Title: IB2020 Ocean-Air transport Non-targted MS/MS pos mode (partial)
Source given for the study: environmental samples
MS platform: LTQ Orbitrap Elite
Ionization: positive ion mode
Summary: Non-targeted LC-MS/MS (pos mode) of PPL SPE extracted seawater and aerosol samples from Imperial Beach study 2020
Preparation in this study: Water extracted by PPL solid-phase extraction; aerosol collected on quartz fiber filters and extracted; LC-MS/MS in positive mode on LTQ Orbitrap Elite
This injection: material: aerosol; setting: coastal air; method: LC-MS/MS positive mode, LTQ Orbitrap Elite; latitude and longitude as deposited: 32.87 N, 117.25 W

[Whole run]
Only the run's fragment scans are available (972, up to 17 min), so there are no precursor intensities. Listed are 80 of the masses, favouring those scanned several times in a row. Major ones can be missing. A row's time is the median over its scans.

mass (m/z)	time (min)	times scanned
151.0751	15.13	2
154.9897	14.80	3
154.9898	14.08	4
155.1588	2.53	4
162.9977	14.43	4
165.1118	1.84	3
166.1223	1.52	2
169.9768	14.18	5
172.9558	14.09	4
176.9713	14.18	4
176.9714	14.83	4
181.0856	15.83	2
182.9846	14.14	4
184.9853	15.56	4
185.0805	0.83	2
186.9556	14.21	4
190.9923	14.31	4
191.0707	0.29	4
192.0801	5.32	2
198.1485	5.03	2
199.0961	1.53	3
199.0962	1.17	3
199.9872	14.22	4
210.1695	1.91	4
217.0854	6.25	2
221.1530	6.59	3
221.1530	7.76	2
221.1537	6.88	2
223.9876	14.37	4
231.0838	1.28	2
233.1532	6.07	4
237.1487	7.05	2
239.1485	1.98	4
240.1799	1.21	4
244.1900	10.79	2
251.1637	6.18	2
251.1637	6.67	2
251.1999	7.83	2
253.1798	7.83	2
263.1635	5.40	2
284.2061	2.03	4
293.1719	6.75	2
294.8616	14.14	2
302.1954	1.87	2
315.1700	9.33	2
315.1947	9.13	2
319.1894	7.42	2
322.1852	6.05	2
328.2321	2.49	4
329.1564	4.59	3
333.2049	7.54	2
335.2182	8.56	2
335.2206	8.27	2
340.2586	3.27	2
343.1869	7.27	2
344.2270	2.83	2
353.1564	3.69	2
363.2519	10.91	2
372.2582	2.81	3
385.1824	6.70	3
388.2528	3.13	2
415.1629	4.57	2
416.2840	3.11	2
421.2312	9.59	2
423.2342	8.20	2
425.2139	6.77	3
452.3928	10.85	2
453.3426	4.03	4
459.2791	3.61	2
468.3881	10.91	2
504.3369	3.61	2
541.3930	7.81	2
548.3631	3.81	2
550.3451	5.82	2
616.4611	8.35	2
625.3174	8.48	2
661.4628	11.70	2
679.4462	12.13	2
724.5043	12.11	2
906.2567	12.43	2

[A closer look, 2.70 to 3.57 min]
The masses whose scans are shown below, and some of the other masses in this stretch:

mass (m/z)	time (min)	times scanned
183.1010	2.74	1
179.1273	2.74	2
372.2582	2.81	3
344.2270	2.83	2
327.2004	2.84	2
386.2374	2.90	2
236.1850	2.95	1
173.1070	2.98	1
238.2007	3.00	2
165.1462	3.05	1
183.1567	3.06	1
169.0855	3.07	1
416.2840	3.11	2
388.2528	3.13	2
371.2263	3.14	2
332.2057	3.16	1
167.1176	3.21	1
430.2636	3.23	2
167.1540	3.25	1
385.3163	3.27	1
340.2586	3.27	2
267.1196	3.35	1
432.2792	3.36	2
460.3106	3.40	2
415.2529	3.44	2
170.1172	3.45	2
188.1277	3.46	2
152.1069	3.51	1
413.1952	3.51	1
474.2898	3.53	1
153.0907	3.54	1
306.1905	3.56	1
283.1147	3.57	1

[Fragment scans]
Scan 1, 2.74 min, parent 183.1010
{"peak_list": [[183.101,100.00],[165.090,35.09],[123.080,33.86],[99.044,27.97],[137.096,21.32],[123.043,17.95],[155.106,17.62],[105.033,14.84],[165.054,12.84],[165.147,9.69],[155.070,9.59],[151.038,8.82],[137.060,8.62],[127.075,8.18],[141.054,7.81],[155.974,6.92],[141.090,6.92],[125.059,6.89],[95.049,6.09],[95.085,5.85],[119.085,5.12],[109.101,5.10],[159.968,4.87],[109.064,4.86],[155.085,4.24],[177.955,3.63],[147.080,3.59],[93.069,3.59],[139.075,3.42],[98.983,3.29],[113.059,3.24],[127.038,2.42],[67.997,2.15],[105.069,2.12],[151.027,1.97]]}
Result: Composition C10H15O3+; not identified further. Confidence 1.00.
Peaks: 93.069: C7H9+ (C3H6O3 lost); 95.049: C6H7O+ (C4H8O2 lost); 95.085: C7H11+ (C3H4O3 lost); 99.044: C5H7O2+ (C5H8O lost); 105.033: C7H5O+; 105.069: C8H9+ (C2H6O3 lost); 109.064: C7H9O+ (C3H6O2 lost); 109.101: C8H13+ (C2H2O3 lost); 113.059: C6H9O2+ (C4H6O lost); 119.085: C9H11+ (CH2O2 + H2O lost); 123.043: C7H7O2+ (C3H8O lost); 123.080: C8H11O+ (C2H4O2 lost); 125.059: C7H9O2+ (C3H6O lost); 127.038: C6H7O3+ (C4H8 lost); 127.075: C7H11O2+ (C3H4O lost); 137.060: C8H9O2+ (C2H6O lost); 137.096: C9H13O+ (CH2O2 lost); 139.075: C8H11O2+ (C2H4O lost); 141.054: C7H9O3+ (C3H6 lost); 141.090: C8H13O2+ (C2H2O lost); 147.080: C10H11O+ (2 H2O lost); 155.070: C8H11O3+ (C2H4 lost); 155.106: C9H15O2+ (CO lost); 165.090: C10H13O2+ (H2O lost); 183.101: C10H15O3+ (precursor)

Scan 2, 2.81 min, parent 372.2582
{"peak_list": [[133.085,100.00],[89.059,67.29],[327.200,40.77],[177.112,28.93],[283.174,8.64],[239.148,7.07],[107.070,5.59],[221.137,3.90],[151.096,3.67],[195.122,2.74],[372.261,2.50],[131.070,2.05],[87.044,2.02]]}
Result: Ion C16H38NO8+, likely [M+NH4]+ of C16H34O8; structure open. Confidence 0.95. Likely class: Organooxygen compounds.
Peaks: 89.059: C4H9O2+; 107.070: C4H11O3+; 133.085: C6H13O3+; 177.112: C8H17O4+; 239.148: C10H23O6+; 283.174: C12H27O7+ (C4H11NO lost); 327.200: C14H31O8+ (C2H7N lost); 372.261: C16H38NO8+ (precursor)
Chance of each structure for C16H34O8 [M+NH4]+: CCOCCOCCOCCOCCOCCOCCOCCO 0.20; other 0.80

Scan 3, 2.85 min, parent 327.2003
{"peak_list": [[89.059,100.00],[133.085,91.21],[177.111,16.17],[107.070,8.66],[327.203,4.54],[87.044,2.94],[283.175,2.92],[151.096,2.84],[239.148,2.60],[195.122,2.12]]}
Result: Composition C14H31O8+; not identified further. Confidence 1.00.
Peaks: 89.059: C4H9O2+; 107.070: C4H11O3+; 133.085: C6H13O3+; 177.111: C8H17O4+; 327.203: C14H31O8+ (precursor)

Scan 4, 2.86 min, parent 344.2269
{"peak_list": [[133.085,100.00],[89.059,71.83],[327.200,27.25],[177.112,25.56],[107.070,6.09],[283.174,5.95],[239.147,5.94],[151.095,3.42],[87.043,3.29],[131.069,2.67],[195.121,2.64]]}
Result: C14H30O8, seen as [M+NH4]+; assigned to heptaethylene glycol, OCCOCCOCCOCCOCCOCCOCCO. Confidence 0.95.
Peaks: 89.059: C4H9O2+ (piece *CCOCCO); 107.070: C4H11O3+ (piece *OCCOCCO); 133.085: C6H13O3+ (piece *CCOCCOCCO); 177.112: C8H17O4+ (piece *CCOCCOCCOCCO); 239.147: C10H23O6+ (piece *OCCOCCOCCOCCOCCO); 283.174: C12H27O7+ (piece *OCCOCCOCCOCCOCCOCCO); 327.200: C14H31O8+ (NH3 lost)
Chance of each structure for C14H30O8 [M+NH4]+: heptaethylene glycol, OCCOCCOCCOCCOCCOCCOCCO 0.95; other 0.05

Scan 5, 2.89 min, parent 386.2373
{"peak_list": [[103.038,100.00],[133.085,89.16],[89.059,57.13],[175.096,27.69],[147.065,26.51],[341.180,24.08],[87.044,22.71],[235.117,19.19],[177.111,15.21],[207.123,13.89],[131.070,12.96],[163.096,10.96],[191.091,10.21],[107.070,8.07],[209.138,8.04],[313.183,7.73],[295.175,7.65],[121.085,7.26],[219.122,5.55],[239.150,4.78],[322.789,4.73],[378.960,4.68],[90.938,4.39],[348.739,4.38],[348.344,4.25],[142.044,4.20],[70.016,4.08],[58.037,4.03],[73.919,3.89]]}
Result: Ion C16H36NO9+, likely [M+NH4]+ of C16H32O9; structure open. Confidence 0.96.
Peaks: 87.044: C4H7O2+; 89.059: C4H9O2+; 103.038: C4H7O3+; 107.070: C4H11O3+; 121.085: C5H13O3+; 131.070: C6H11O3+; 133.085: C6H13O3+; 147.065: C6H11O4+; 163.096: C7H15O4+; 175.096: C8H15O4+; 177.111: C8H17O4+; 191.091: C8H15O5+; 207.123: C9H19O5+; 209.138: C9H21O5+; 313.183: C13H29O8+ (C3H7NO lost); 341.180: C14H29O9+ (C2H7N lost)
Chance of each structure for C16H32O9 [M+NH4]+: CCOC(=O)COCCOCCOCCOCCOCCOCCO 0.14; other 0.86

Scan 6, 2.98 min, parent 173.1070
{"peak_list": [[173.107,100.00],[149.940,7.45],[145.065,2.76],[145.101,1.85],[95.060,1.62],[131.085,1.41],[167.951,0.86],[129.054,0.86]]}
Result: Losses from the precursor: C6H6 to 95.060. Small ions: 145.101 C11H13+, 131.085 C10H11+, 95.060 C5H7N2+.

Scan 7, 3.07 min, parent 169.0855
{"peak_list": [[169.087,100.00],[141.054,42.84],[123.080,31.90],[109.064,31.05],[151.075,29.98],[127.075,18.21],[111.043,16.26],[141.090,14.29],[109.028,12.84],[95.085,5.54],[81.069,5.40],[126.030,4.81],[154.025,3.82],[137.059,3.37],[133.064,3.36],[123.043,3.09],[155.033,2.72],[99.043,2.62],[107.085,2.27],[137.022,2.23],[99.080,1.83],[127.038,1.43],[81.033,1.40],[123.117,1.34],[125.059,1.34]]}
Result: Ion C9H13O3+, likely [M+H]+ of C9H12O3; structure open. Confidence 0.83.
Peaks: 81.069: C6H9+ (C3H4O3 lost); 95.085: C7H11+ (C2H2O3 lost); 99.043: C5H7O2+ (C4H6O lost); 99.080: C6H11O+ (C3H2O2 lost); 107.085: C8H11+ (CH2O3 lost); 109.028: C6H5O2+ (C3H8O lost); 109.064: C7H9O+ (C2H4O2 lost); 111.043: C6H7O2+ (C3H6O lost); 123.043: C7H7O2+ (C2H6O lost); 123.080: C8H11O+ (CH2O2 lost); 126.030: C6H6O3+•; 127.075: C7H11O2+ (C2H2O lost); 133.064: C9H9O+ (2 H2O lost); 137.059: C8H9O2+ (CH4O lost); 141.054: C7H9O3+ (C2H4 lost); 141.090: C8H13O2+ (CO lost); 151.075: C9H11O2+ (H2O lost); 169.087: C9H13O3+ (precursor)
Chance of each structure for C9H12O3 [M+H]+: 3-methyl-2-(3-oxobutyl)-2H-furan-5-one, CC(=O)CCC1OC(=O)C=C1C 0.11; 3,5-dimethyl-5-(2-oxopropyl)furan-2-one, CC(=O)CC1(C)C=C(C)C(=O)O1 0.04; 8-oxaspiro[4.5]decane-7,9-dione, O=C1CC2(CCCC2)CC(=O)O1 0.03; other 0.82

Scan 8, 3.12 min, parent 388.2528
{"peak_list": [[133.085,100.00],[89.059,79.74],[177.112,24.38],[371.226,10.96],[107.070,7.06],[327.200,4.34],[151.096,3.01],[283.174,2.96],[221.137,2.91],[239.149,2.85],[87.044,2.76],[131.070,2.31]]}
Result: C16H34O9, seen as [M+NH4]+; assigned to Octaethylene glycol, OCCOCCOCCOCCOCCOCCOCCOCCO. Confidence 0.90.
Peaks: 89.059: C4H9O2+ (piece *CCOCCO); 107.070: C4H11O3+ (piece *OCCOCCO); 133.085: C6H13O3+ (piece *CCOCCOCCO); 177.112: C8H17O4+ (piece *CCOCCOCCOCCO); 327.200: C14H31O8+ (piece *OCCOCCOCCOCCOCCOCCOCCO); 371.226: C16H35O9+ (NH3 lost)
Chance of each structure for C16H34O9 [M+NH4]+: Octaethylene glycol, OCCOCCOCCOCCOCCOCCOCCOCCO 0.90; other 0.10

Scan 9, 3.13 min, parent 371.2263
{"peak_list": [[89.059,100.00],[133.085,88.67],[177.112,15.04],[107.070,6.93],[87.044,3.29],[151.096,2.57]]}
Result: Elutes with scan 8, and the two masses fit one molecule, C16H34O9, as [M+NH4]+ there and [M+H]+ here. That would make the ion C16H35O9+.
Peaks: 89.059: C4H9O2+; 107.070: C4H11O3+; 133.085: C6H13O3+; 177.112: C8H17O4+

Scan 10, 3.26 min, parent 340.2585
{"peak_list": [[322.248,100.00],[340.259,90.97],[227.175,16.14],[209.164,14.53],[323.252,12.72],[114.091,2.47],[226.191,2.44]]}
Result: Composition C18H34N3O3+; not identified further. Confidence 1.00. Likely class: Lactams.
Peaks: 209.164: C12H21N2O+; 227.175: C12H23N2O2+; 322.248: C18H32N3O2+ (H2O lost); 340.259: C18H34N3O3+ (precursor)

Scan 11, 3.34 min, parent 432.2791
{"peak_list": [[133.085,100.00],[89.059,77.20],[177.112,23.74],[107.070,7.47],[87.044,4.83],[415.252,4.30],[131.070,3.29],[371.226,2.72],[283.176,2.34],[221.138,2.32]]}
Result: [M+NH4]+ of C18H38O10, probably Nonaethylene glycol, OCCOCCOCCOCCOCCOCCOCCOCCOCCO. Confidence 0.88.
Peaks: 87.044: C4H7O2+; 89.059: C4H9O2+ (piece *CCOCCO); 107.070: C4H11O3+ (piece *OCCOCCO); 133.085: C6H13O3+ (piece *CCOCCOCCO); 177.112: C8H17O4+ (piece *CCOCCOCCOCCO); 415.252: C18H39O10+ (NH3 lost)
Chance of each structure for C18H38O10 [M+NH4]+: Nonaethylene glycol, OCCOCCOCCOCCOCCOCCOCCOCCOCCO 0.88; other 0.12

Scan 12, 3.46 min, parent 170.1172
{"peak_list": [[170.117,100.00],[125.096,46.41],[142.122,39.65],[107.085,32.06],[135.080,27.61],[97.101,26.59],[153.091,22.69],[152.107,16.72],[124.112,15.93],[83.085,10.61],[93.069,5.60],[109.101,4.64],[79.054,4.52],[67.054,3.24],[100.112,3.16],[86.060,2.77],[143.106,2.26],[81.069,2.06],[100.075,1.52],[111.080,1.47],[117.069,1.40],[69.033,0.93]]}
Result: Composition C9H16NO2+; not identified further. Confidence 1.00.
Peaks: 67.054: C5H7+; 79.054: C6H7+ (C3H9NO2 lost); 81.069: C6H9+ (C3H7NO2 lost); 83.085: C6H11+ (C3H5NO2 lost); 86.060: C4H8NO+ (C5H8O lost); 93.069: C7H9+ (C2H7NO2 lost); 97.101: C7H13+ (C2H3NO2 lost); 100.112: C6H14N+ (C3H2O2 lost); 107.085: C8H11+ (CH5NO2 lost); 109.101: C8H13+ (CH3NO2 lost); 124.112: C8H14N+ (CH2O2 lost); 125.096: C8H13O+ (CH3NO lost); 135.080: C9H11O+ (H2O + NH3 lost); 142.122: C8H16NO+ (CO lost); 143.106: C8H15O2+ (HCN lost); 152.107: C9H14NO+ (H2O lost); 153.091: C9H13O2+ (NH3 lost); 170.117: C9H16NO2+ (precursor)

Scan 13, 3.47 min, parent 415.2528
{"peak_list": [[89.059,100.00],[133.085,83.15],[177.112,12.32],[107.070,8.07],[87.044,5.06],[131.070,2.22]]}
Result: Appears at about the same time as scan 11, and together they fit one molecule, C18H38O10, as [M+NH4]+ there and [M+H]+ here. C18H38O10, [M+H]+: Nonaethylene glycol or an isomer (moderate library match). OCCOCCOCCOCCOCCOCCOCCOCCOCCO.
Peaks: 87.044: C4H7O2+; 89.059: C4H9O2+; 107.070: C4H11O3+; 131.070: C6H11O3+; 133.085: C6H13O3+; 177.112: C8H17O4+

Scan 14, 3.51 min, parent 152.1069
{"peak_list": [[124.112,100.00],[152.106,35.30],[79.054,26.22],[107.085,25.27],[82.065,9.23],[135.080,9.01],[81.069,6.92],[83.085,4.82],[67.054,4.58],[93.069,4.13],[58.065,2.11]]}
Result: Composition C9H14NO+; not identified further. Confidence 1.00.
Peaks: 67.054: C5H7+ (C4H7NO lost); 79.054: C6H7+ (C3H7NO lost); 81.069: C6H9+ (C3H5NO lost); 82.065: C5H8N+ (C4H6O lost); 83.085: C6H11+ (C3H3NO lost); 93.069: C7H9+ (C2H5NO lost); 107.085: C8H11+ (CH3NO lost); 124.112: C8H14N+ (CO lost); 135.080: C9H11O+ (NH3 lost); 152.106: C9H14NO+ (precursor)

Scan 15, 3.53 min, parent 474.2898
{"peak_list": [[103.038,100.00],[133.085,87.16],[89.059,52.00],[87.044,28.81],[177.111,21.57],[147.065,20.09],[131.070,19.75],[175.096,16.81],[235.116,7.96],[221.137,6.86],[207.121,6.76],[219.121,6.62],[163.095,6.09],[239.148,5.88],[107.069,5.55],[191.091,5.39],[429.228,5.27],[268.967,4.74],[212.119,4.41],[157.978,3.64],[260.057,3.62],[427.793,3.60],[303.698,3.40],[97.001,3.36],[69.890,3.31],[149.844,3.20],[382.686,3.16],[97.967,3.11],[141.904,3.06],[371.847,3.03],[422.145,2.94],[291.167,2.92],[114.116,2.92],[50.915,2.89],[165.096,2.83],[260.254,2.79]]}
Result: Ion C20H44NO11+, likely [M+NH4]+ of C20H40O11; structure open. Confidence 0.96.
Peaks: 87.044: C4H7O2+; 89.059: C4H9O2+; 103.038: C4H7O3+; 107.069: C4H11O3+; 131.070: C6H11O3+; 133.085: C6H13O3+; 147.065: C6H11O4+; 163.095: C7H15O4+; 175.096: C8H15O4+; 177.111: C8H17O4+; 191.091: C8H15O5+; 207.121: C9H19O5+; 221.137: C10H21O5+; 235.116: C10H19O6+; 239.148: C10H23O6+
Chance of each structure for C20H40O11 [M+NH4]+: CCOC(=O)COCCOCCOCCOCCOCCOCCOCCOCCO (in silico) 0.19; other 0.81

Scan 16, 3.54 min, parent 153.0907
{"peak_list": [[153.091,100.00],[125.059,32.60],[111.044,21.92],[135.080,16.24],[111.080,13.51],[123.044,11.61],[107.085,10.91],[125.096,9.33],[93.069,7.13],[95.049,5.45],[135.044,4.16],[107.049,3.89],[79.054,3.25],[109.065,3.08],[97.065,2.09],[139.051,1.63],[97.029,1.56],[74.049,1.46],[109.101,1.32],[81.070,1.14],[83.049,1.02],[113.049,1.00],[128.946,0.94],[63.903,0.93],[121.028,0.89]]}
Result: Composition C9H13O2+; not identified further. Confidence 1.00.
Peaks: 79.054: C6H7+ (C3H6O2 lost); 93.069: C7H9+ (C2H4O2 lost); 95.049: C6H7O+ (C3H6O lost); 97.029: C5H5O2+ (C4H8 lost); 97.065: C6H9O+ (C3H4O lost); 107.049: C7H7O+ (C2H6O lost); 107.085: C8H11+ (CH2O2 lost); 109.065: C7H9O+ (C2H4O lost); 109.101: C8H13+ (CO2 lost); 111.044: C6H7O2+ (C3H6 lost); 111.080: C7H11O+ (C2H2O lost); 123.044: C7H7O2+ (C2H6 lost); 125.059: C7H9O2+ (C2H4 lost); 125.096: C8H13O+ (CO lost); 135.080: C9H11O+ (H2O lost); 153.091: C9H13O2+ (precursor)

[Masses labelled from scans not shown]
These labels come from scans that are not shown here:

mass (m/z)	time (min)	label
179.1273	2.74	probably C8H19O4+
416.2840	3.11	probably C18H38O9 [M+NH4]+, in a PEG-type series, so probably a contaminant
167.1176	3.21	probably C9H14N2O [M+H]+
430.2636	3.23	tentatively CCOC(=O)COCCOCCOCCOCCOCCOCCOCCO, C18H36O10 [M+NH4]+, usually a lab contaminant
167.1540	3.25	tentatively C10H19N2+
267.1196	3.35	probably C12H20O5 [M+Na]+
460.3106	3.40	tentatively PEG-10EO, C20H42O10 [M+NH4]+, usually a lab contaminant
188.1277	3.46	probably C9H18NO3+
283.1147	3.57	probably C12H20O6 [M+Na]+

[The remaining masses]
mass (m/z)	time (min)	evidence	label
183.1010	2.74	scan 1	C10H15O3+
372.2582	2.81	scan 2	probably C16H34O8 [M+NH4]+, in a PEG-type series, so probably a contaminant
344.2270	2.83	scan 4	heptaethylene glycol, C14H30O8 [M+NH4]+, usually a lab contaminant
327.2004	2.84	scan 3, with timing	probably [M+H]+ of the molecule that gives 344.2270 (heptaethylene glycol), usually a lab contaminant
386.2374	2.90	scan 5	probably C16H32O9 [M+NH4]+, in a PEG-type series, so probably a contaminant
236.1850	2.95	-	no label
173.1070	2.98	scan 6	no label
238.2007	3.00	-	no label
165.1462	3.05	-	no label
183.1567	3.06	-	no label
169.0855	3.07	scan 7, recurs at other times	probably C9H12O3 [M+H]+ (perhaps background, or a peak's tail)
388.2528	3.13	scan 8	Octaethylene glycol, C16H34O9 [M+NH4]+, usually a lab contaminant
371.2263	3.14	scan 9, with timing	probably [M+H]+ of the molecule that gives 388.2528 (Octaethylene glycol), usually a lab contaminant
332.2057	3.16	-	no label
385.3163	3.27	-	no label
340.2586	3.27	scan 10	C18H34N3O3+
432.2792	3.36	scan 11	likely Nonaethylene glycol, C18H38O10 [M+NH4]+, usually a lab contaminant
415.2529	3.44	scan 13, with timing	probably [M+H]+ of the molecule that gives 432.2792 (likely Nonaethylene glycol), usually a lab contaminant
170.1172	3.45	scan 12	C9H16NO2+
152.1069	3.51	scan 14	C9H14NO+
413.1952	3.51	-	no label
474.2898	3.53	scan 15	probably C20H40O11 [M+NH4]+, in a PEG-type series, so probably a contaminant
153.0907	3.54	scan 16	C9H13O2+
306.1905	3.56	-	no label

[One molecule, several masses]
- At 2.83 min, 2 masses probably come from one molecule, heptaethylene glycol (C14H30O8), usually a lab contaminant: 344.2270 [M+NH4]+ and 327.2004 [M+H]+.
- At 3.13 min, 2 masses probably come from one molecule, Octaethylene glycol (C16H34O9), usually a lab contaminant: 388.2528 [M+NH4]+ and 371.2263 [M+H]+.
- At 3.36 min, 2 masses probably come from one molecule, likely Nonaethylene glycol (C18H38O10), usually a lab contaminant: 432.2792 [M+NH4]+ and 415.2529 [M+H]+.